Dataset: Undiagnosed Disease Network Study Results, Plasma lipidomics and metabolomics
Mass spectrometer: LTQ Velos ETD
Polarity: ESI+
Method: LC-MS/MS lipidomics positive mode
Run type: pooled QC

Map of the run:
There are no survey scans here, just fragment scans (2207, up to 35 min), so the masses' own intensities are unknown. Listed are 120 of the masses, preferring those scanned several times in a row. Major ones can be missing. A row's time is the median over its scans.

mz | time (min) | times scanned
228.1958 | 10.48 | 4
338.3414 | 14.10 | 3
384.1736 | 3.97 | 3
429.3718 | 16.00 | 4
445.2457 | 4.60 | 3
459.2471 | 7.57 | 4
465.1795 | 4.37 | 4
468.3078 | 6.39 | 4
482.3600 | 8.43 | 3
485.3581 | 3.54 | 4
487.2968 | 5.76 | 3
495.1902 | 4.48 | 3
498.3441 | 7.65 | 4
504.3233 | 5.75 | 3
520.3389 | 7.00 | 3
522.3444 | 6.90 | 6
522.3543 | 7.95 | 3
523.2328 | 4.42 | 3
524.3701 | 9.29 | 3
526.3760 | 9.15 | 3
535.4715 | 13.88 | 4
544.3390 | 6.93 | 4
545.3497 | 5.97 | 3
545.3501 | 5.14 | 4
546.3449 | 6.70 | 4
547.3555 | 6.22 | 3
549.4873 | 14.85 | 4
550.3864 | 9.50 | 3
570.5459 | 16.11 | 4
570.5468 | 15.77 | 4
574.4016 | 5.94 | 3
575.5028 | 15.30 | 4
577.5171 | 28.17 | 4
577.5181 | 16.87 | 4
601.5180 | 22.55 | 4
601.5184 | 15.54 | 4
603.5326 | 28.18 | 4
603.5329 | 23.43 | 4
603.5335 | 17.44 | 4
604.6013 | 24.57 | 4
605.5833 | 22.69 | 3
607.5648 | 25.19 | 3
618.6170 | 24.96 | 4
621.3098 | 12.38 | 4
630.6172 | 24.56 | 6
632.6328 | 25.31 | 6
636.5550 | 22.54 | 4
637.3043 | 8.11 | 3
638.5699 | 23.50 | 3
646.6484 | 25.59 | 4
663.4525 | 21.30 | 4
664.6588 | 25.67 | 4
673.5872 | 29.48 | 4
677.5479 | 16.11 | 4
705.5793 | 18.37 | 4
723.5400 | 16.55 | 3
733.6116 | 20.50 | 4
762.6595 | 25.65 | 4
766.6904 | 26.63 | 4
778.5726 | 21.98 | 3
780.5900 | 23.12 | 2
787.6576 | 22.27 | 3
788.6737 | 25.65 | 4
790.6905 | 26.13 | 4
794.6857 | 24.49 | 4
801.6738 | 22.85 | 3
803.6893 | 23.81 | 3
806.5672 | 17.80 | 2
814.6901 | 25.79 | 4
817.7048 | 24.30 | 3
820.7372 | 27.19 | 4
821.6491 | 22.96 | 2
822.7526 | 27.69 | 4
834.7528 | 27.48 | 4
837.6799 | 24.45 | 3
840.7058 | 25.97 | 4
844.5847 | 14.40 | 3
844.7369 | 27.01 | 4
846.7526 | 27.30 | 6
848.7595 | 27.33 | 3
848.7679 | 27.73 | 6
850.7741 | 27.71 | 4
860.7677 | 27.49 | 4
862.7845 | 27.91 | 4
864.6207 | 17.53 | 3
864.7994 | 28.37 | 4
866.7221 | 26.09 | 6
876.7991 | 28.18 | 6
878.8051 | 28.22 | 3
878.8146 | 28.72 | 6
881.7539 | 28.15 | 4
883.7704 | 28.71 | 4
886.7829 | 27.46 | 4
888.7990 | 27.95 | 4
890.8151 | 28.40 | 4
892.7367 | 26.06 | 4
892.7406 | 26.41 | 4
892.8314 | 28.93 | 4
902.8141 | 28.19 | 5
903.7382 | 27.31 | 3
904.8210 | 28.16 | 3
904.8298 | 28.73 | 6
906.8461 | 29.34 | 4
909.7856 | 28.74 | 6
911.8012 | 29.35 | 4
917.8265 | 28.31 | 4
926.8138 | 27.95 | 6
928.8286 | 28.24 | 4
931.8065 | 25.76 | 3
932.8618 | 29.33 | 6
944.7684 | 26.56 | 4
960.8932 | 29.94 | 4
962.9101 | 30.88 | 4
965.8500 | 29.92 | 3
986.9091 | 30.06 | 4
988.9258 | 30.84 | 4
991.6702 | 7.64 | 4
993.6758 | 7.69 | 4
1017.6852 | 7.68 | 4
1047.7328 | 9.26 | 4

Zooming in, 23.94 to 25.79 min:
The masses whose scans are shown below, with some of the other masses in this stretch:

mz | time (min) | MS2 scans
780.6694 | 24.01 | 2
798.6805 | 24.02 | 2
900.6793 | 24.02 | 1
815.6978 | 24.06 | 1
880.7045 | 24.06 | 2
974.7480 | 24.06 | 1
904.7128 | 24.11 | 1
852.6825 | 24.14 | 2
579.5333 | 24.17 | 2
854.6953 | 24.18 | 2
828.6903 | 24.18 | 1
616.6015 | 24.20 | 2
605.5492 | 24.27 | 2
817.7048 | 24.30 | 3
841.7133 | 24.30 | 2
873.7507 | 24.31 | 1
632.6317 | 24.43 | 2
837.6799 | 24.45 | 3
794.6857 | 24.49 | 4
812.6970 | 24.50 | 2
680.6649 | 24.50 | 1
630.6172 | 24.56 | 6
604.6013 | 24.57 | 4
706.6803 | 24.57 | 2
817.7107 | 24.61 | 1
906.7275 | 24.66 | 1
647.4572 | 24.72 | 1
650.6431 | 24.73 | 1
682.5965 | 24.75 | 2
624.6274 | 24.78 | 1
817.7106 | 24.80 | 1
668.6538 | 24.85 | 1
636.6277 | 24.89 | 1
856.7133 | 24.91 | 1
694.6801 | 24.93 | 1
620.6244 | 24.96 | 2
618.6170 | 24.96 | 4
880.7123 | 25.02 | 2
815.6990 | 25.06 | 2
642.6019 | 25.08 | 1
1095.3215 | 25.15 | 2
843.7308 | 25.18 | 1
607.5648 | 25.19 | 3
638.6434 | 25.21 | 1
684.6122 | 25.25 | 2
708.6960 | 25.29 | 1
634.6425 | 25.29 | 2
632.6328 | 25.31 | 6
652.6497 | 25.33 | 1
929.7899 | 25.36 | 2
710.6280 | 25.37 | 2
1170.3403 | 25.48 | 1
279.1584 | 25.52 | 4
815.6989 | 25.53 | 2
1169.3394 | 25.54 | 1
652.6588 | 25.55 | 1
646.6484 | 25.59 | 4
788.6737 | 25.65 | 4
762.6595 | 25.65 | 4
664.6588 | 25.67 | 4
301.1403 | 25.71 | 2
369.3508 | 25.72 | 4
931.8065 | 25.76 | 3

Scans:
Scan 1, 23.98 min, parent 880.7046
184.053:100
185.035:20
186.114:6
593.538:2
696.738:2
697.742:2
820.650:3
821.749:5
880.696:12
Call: Tentatively the lipid PC O-44:5 (C52H96NO7P, [M+H]+). The selected precursor is its M+2 isotope peak. (p = 0.64)

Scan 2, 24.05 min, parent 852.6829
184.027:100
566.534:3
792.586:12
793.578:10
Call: Ion formula probably C50H95NO7P+. This scan alone may not settle the call. (p = 0.79).
Peak assignments: 184.027: C8H9O3P+•

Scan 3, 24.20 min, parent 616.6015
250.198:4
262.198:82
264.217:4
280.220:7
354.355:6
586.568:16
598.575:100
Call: Ion formula C41H78NO2+; adduct and structure open. This scan alone may not settle the call. Some main peaks are unassigned, so the spectrum may be mixed.

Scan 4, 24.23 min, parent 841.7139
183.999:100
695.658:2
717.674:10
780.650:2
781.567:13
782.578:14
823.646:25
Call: Ion formula probably C49H98N2O6P+. This scan alone may not settle the call.

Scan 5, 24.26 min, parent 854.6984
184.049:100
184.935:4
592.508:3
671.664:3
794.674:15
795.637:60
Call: Ion formula probably C50H97NO7P+. This scan alone may not settle the call. (p = 0.69)

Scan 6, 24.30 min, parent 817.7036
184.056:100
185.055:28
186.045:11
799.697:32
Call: Ion formula probably C47H96N2O6P+. The selected precursor is its M+2 isotope peak.

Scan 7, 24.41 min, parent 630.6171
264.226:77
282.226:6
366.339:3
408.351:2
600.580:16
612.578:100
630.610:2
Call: Ion formula C42H80NO2+; adduct and structure open. This scan alone may not settle the call.

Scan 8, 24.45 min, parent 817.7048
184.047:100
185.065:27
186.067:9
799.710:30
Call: Ion formula probably C47H96N2O6P+. The selected precursor is its M+2 isotope peak.

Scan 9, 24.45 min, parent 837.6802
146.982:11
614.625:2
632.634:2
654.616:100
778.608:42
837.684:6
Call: Probably SM 42:1;O2, C47H95N2O6P, as [M+Na]+. (p = 0.83).
Peak assignments: 146.982: C2H5NaO4P+; 778.608: C44H86NNaO6P+ (loss of C3H9N); 837.684: C47H95N2NaO6P+ precursor

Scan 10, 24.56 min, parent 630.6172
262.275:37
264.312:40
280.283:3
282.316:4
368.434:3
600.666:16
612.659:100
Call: Ion formula C42H80NO2+; adduct and structure open. This scan alone may not settle the call. Some main peaks are unassigned, so the spectrum may be mixed.

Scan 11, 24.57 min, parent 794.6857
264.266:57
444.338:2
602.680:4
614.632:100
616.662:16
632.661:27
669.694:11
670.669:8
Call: Ion formula probably C48H92NO7+.

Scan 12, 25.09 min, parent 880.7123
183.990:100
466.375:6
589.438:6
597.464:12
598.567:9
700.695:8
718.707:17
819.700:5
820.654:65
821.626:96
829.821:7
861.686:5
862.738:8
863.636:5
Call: Ion formula probably C52H99NO7P+. This scan alone may not settle the call.

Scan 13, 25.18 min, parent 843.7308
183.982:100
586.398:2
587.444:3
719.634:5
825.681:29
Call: Ion formula C49H100N2O6P+; adduct and structure open. This scan alone may not settle the call. Some main peaks are unassigned, so the spectrum may be mixed.

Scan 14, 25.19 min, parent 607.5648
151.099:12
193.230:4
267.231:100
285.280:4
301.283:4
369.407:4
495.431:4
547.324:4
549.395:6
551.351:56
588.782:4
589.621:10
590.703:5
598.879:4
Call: Ion formula probably C39H75O4+. (p = 0.56).
Peak assignments: 267.231: C17H31O2+

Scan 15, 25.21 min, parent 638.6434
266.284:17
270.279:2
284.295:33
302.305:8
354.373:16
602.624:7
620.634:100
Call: Probably Cer 41:0;O2, C41H83NO3, as [M+H]+. (p = 0.82).
Peak assignments: 266.284: C18H36N+; 284.295: C18H38NO+; 302.305: C18H40NO2+; 354.373: C23H48NO+; 602.624: C41H80NO+ (loss of 2 H2O); 620.634: C41H82NO2+ (loss of H2O)

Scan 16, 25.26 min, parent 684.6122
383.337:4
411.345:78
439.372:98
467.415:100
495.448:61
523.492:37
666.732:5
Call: Ion formula probably C41H82NO6+. This scan alone may not settle the call.

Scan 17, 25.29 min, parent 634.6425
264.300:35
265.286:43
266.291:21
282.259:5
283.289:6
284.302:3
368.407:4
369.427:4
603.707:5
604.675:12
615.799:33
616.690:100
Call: Reads as inorganic or metal-containing ion. This scan alone may not settle the call. (p = 0.78)

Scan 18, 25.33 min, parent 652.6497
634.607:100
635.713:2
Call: Reads as inorganic or metal-containing ion. This scan alone may not settle the call. (p = 0.78)

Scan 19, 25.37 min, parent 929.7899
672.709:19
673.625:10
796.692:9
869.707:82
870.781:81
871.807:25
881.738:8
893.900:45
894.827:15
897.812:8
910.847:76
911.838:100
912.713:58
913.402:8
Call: Ion formula probably C57H105N2O7+. Another ion of the same compound would help confirm this.

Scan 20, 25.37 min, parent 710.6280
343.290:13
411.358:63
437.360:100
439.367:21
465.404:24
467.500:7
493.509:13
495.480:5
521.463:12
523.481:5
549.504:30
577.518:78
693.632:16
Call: Ion formula C43H84NO6+; adduct and structure open. This scan alone may not settle the call.

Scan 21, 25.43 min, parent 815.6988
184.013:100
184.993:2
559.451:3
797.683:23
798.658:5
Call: Tentatively the lipid SM 42:1;O2 (C47H95N2O6P, [M+H]+). This scan alone may not settle the call. (p = 0.67)

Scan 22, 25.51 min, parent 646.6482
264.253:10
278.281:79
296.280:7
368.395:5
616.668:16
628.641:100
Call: Ion formula C43H84NO2+; adduct and structure open. This scan alone may not settle the call. Some main peaks are unassigned, so the spectrum may be mixed.

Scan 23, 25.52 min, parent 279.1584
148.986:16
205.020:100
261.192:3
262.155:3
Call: Ion formula C16H23O4+; adduct and structure open. This scan alone may not settle the call. Some main peaks are unassigned, so the spectrum may be mixed.

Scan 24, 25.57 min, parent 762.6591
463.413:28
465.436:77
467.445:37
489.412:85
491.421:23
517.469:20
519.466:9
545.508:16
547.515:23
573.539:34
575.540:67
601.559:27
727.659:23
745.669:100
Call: Ion formula probably C47H88NO6+.

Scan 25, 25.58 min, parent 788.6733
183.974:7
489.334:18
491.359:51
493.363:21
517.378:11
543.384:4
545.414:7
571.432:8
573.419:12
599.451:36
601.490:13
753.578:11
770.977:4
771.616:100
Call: Ion formula probably C49H90NO6+. This scan alone may not settle the call. Some main peaks are unassigned, so the spectrum may be mixed.

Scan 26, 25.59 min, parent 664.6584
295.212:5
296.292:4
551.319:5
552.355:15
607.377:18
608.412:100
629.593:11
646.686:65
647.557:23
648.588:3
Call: Ion formula probably C43H86NO3+. Some main peaks are unassigned, so the spectrum may be mixed.

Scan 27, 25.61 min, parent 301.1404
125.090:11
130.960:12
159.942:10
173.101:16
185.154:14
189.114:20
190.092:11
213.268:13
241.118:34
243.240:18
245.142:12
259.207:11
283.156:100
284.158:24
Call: Ion formula probably C16H22NaO4+.

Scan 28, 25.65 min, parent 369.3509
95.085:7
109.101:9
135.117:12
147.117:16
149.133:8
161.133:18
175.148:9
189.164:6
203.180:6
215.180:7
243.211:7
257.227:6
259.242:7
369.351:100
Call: Ion formula C27H45+; adduct and structure open. (p = 1.00).
Peak assignments: 95.085: C7H11+; 109.101: C8H13+; 135.117: C10H15+; 147.117: C11H15+; 149.133: C11H17+; 161.133: C12H17+; 175.148: C13H19+ (loss of C14H26); 189.164: C14H21+ (loss of C13H24); 203.180: C15H23+ (loss of C12H22); 215.180: C16H23+ (loss of C11H22); 243.211: C18H27+ (loss of C9H18); 257.227: C19H29+ (loss of C8H16); 259.242: C19H31+ (loss of C8H14); 369.351: C27H45+ precursor

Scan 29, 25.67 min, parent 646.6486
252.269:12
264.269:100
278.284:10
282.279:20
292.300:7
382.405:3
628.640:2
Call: [M+H-H2O]+ of Cer 18:1;O2/25:0, C43H85NO3 (rule-based lipid annotation). Double-bond positions are not determined.
Peak assignments: 252.269: C17H34N+; 264.269: C18H34N+; 278.284: C19H36N+; 282.279: C18H36NO+; 292.300: C20H38N+

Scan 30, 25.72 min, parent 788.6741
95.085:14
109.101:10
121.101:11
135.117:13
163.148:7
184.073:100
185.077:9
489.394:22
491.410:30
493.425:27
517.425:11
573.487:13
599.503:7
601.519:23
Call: triacylglycerol; TG 46:4; C49H86O6; [M+NH4]+.
Peak assignments: 95.085: C7H11+; 109.101: C8H13+; 121.101: C9H13+; 135.117: C10H15+; 163.148: C12H19+; 489.394: C31H53O4+; 491.410: C31H55O4+; 493.425: C31H57O4+; 517.425: C33H57O4+; 573.487: C37H65O4+; 599.503: C39H67O4+ (loss of C10H23NO2); 601.519: C39H69O4+ (loss of C10H21NO2)

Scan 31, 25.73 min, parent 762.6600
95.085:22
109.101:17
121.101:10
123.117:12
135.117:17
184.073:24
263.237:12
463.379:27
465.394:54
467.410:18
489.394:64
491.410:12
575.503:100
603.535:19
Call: triacylglycerol; TG 44:3; C47H84O6; [M+NH4]+. Only the total of carbons and double bonds is known.
Peak assignments: 95.085: C7H11+; 109.101: C8H13+; 121.101: C9H13+; 123.117: C9H15+; 135.117: C10H15+; 263.237: C18H31O+; 463.379: C29H51O4+; 465.394: C29H53O4+; 467.410: C29H55O4+; 489.394: C31H53O4+; 491.410: C31H55O4+; 575.503: C37H67O4+ (loss of C10H21NO2); 603.535: C39H71O4+ (loss of C8H17NO2)

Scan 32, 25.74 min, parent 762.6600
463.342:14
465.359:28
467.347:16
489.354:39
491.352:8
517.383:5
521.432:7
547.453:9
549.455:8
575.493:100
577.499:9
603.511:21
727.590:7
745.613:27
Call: Ion formula probably C47H88NO6+.

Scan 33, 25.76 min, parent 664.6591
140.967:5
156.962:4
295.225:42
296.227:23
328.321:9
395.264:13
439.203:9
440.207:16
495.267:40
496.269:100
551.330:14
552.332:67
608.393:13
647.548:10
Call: Ion formula probably C43H86NO3+. Some main peaks are unassigned, so the spectrum may be mixed.

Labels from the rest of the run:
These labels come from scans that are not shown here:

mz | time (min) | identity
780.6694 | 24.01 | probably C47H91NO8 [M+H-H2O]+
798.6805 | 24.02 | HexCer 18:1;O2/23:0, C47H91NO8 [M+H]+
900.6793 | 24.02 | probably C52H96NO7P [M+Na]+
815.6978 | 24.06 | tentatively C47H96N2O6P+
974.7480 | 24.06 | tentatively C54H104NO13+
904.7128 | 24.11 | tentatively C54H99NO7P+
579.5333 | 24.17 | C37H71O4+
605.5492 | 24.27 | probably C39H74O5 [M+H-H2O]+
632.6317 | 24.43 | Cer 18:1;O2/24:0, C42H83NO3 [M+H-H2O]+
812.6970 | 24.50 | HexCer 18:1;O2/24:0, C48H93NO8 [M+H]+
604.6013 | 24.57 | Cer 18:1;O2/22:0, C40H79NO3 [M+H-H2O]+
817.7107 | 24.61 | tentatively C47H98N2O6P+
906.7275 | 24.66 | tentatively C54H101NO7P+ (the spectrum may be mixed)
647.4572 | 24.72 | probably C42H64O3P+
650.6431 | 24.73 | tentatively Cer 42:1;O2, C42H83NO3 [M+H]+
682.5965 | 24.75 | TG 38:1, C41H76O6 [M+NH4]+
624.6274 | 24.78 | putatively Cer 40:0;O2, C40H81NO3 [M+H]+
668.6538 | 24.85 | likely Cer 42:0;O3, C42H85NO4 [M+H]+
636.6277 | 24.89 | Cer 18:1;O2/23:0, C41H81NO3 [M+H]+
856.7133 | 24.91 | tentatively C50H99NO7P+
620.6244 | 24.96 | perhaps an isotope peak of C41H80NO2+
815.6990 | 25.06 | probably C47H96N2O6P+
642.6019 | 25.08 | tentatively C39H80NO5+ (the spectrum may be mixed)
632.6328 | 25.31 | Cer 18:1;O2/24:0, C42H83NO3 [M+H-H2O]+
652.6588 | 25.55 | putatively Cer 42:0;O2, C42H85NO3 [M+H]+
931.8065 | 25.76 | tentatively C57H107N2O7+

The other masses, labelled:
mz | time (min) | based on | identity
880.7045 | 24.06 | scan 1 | perhaps an isotope peak of C52H97NO7P+
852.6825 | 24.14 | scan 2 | tentatively C50H95NO7P+
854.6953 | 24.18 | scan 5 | tentatively C50H97NO7P+
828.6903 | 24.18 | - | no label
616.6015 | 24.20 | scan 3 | probably C41H78NO2+ (the spectrum may be mixed)
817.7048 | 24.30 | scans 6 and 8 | perhaps an isotope peak of C47H96N2O6P+
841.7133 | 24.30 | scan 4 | tentatively C49H98N2O6P+
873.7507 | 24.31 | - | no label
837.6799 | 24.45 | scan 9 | likely SM 42:1;O2, C47H95N2O6P [M+Na]+
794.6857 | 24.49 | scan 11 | tentatively C48H92NO7+
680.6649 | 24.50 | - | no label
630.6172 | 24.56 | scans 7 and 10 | probably C42H80NO2+
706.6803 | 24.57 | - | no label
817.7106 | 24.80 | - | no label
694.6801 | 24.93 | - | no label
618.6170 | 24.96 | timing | probably [M+H-H2O]+ of the molecule that gives 636.6277 (Cer 18:1;O2/23:0)
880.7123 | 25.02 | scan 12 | tentatively C52H99NO7P+
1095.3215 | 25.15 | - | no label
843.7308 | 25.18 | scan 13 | probably C49H100N2O6P+ (the spectrum may be mixed)
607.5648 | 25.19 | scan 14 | tentatively C39H75O4+
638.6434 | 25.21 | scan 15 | likely Cer 41:0;O2, C41H83NO3 [M+H]+
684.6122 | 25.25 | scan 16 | tentatively C41H82NO6+
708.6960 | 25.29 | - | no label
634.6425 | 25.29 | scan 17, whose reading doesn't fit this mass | no label
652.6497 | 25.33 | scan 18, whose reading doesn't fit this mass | no label
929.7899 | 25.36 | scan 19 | tentatively C57H105N2O7+
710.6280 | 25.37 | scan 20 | probably C43H84NO6+
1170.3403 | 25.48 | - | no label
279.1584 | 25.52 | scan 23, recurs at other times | probably C16H23O4+ (the spectrum may be mixed) (perhaps background, or a peak's tail)
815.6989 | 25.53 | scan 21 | tentatively SM 42:1;O2, C47H95N2O6P [M+H]+
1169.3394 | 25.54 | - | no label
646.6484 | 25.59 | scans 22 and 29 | Cer 18:1;O2/25:0, C43H85NO3 [M+H-H2O]+
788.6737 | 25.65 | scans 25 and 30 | TG 46:4, C49H86O6 [M+NH4]+
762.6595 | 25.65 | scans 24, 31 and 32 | TG 44:3, C47H84O6 [M+NH4]+
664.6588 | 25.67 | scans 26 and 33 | tentatively C43H86NO3+ (the spectrum may be mixed)
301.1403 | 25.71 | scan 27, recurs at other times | tentatively C16H22NaO4+ (perhaps background, or a peak's tail)
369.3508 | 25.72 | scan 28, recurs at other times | C27H45+ (perhaps background, or a peak's tail)

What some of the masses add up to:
- At 24.89 min, 2 masses probably come from one molecule, Cer 18:1;O2/23:0 (C41H81NO3): 636.6277 [M+H]+ and 618.6170 [M+H-H2O]+.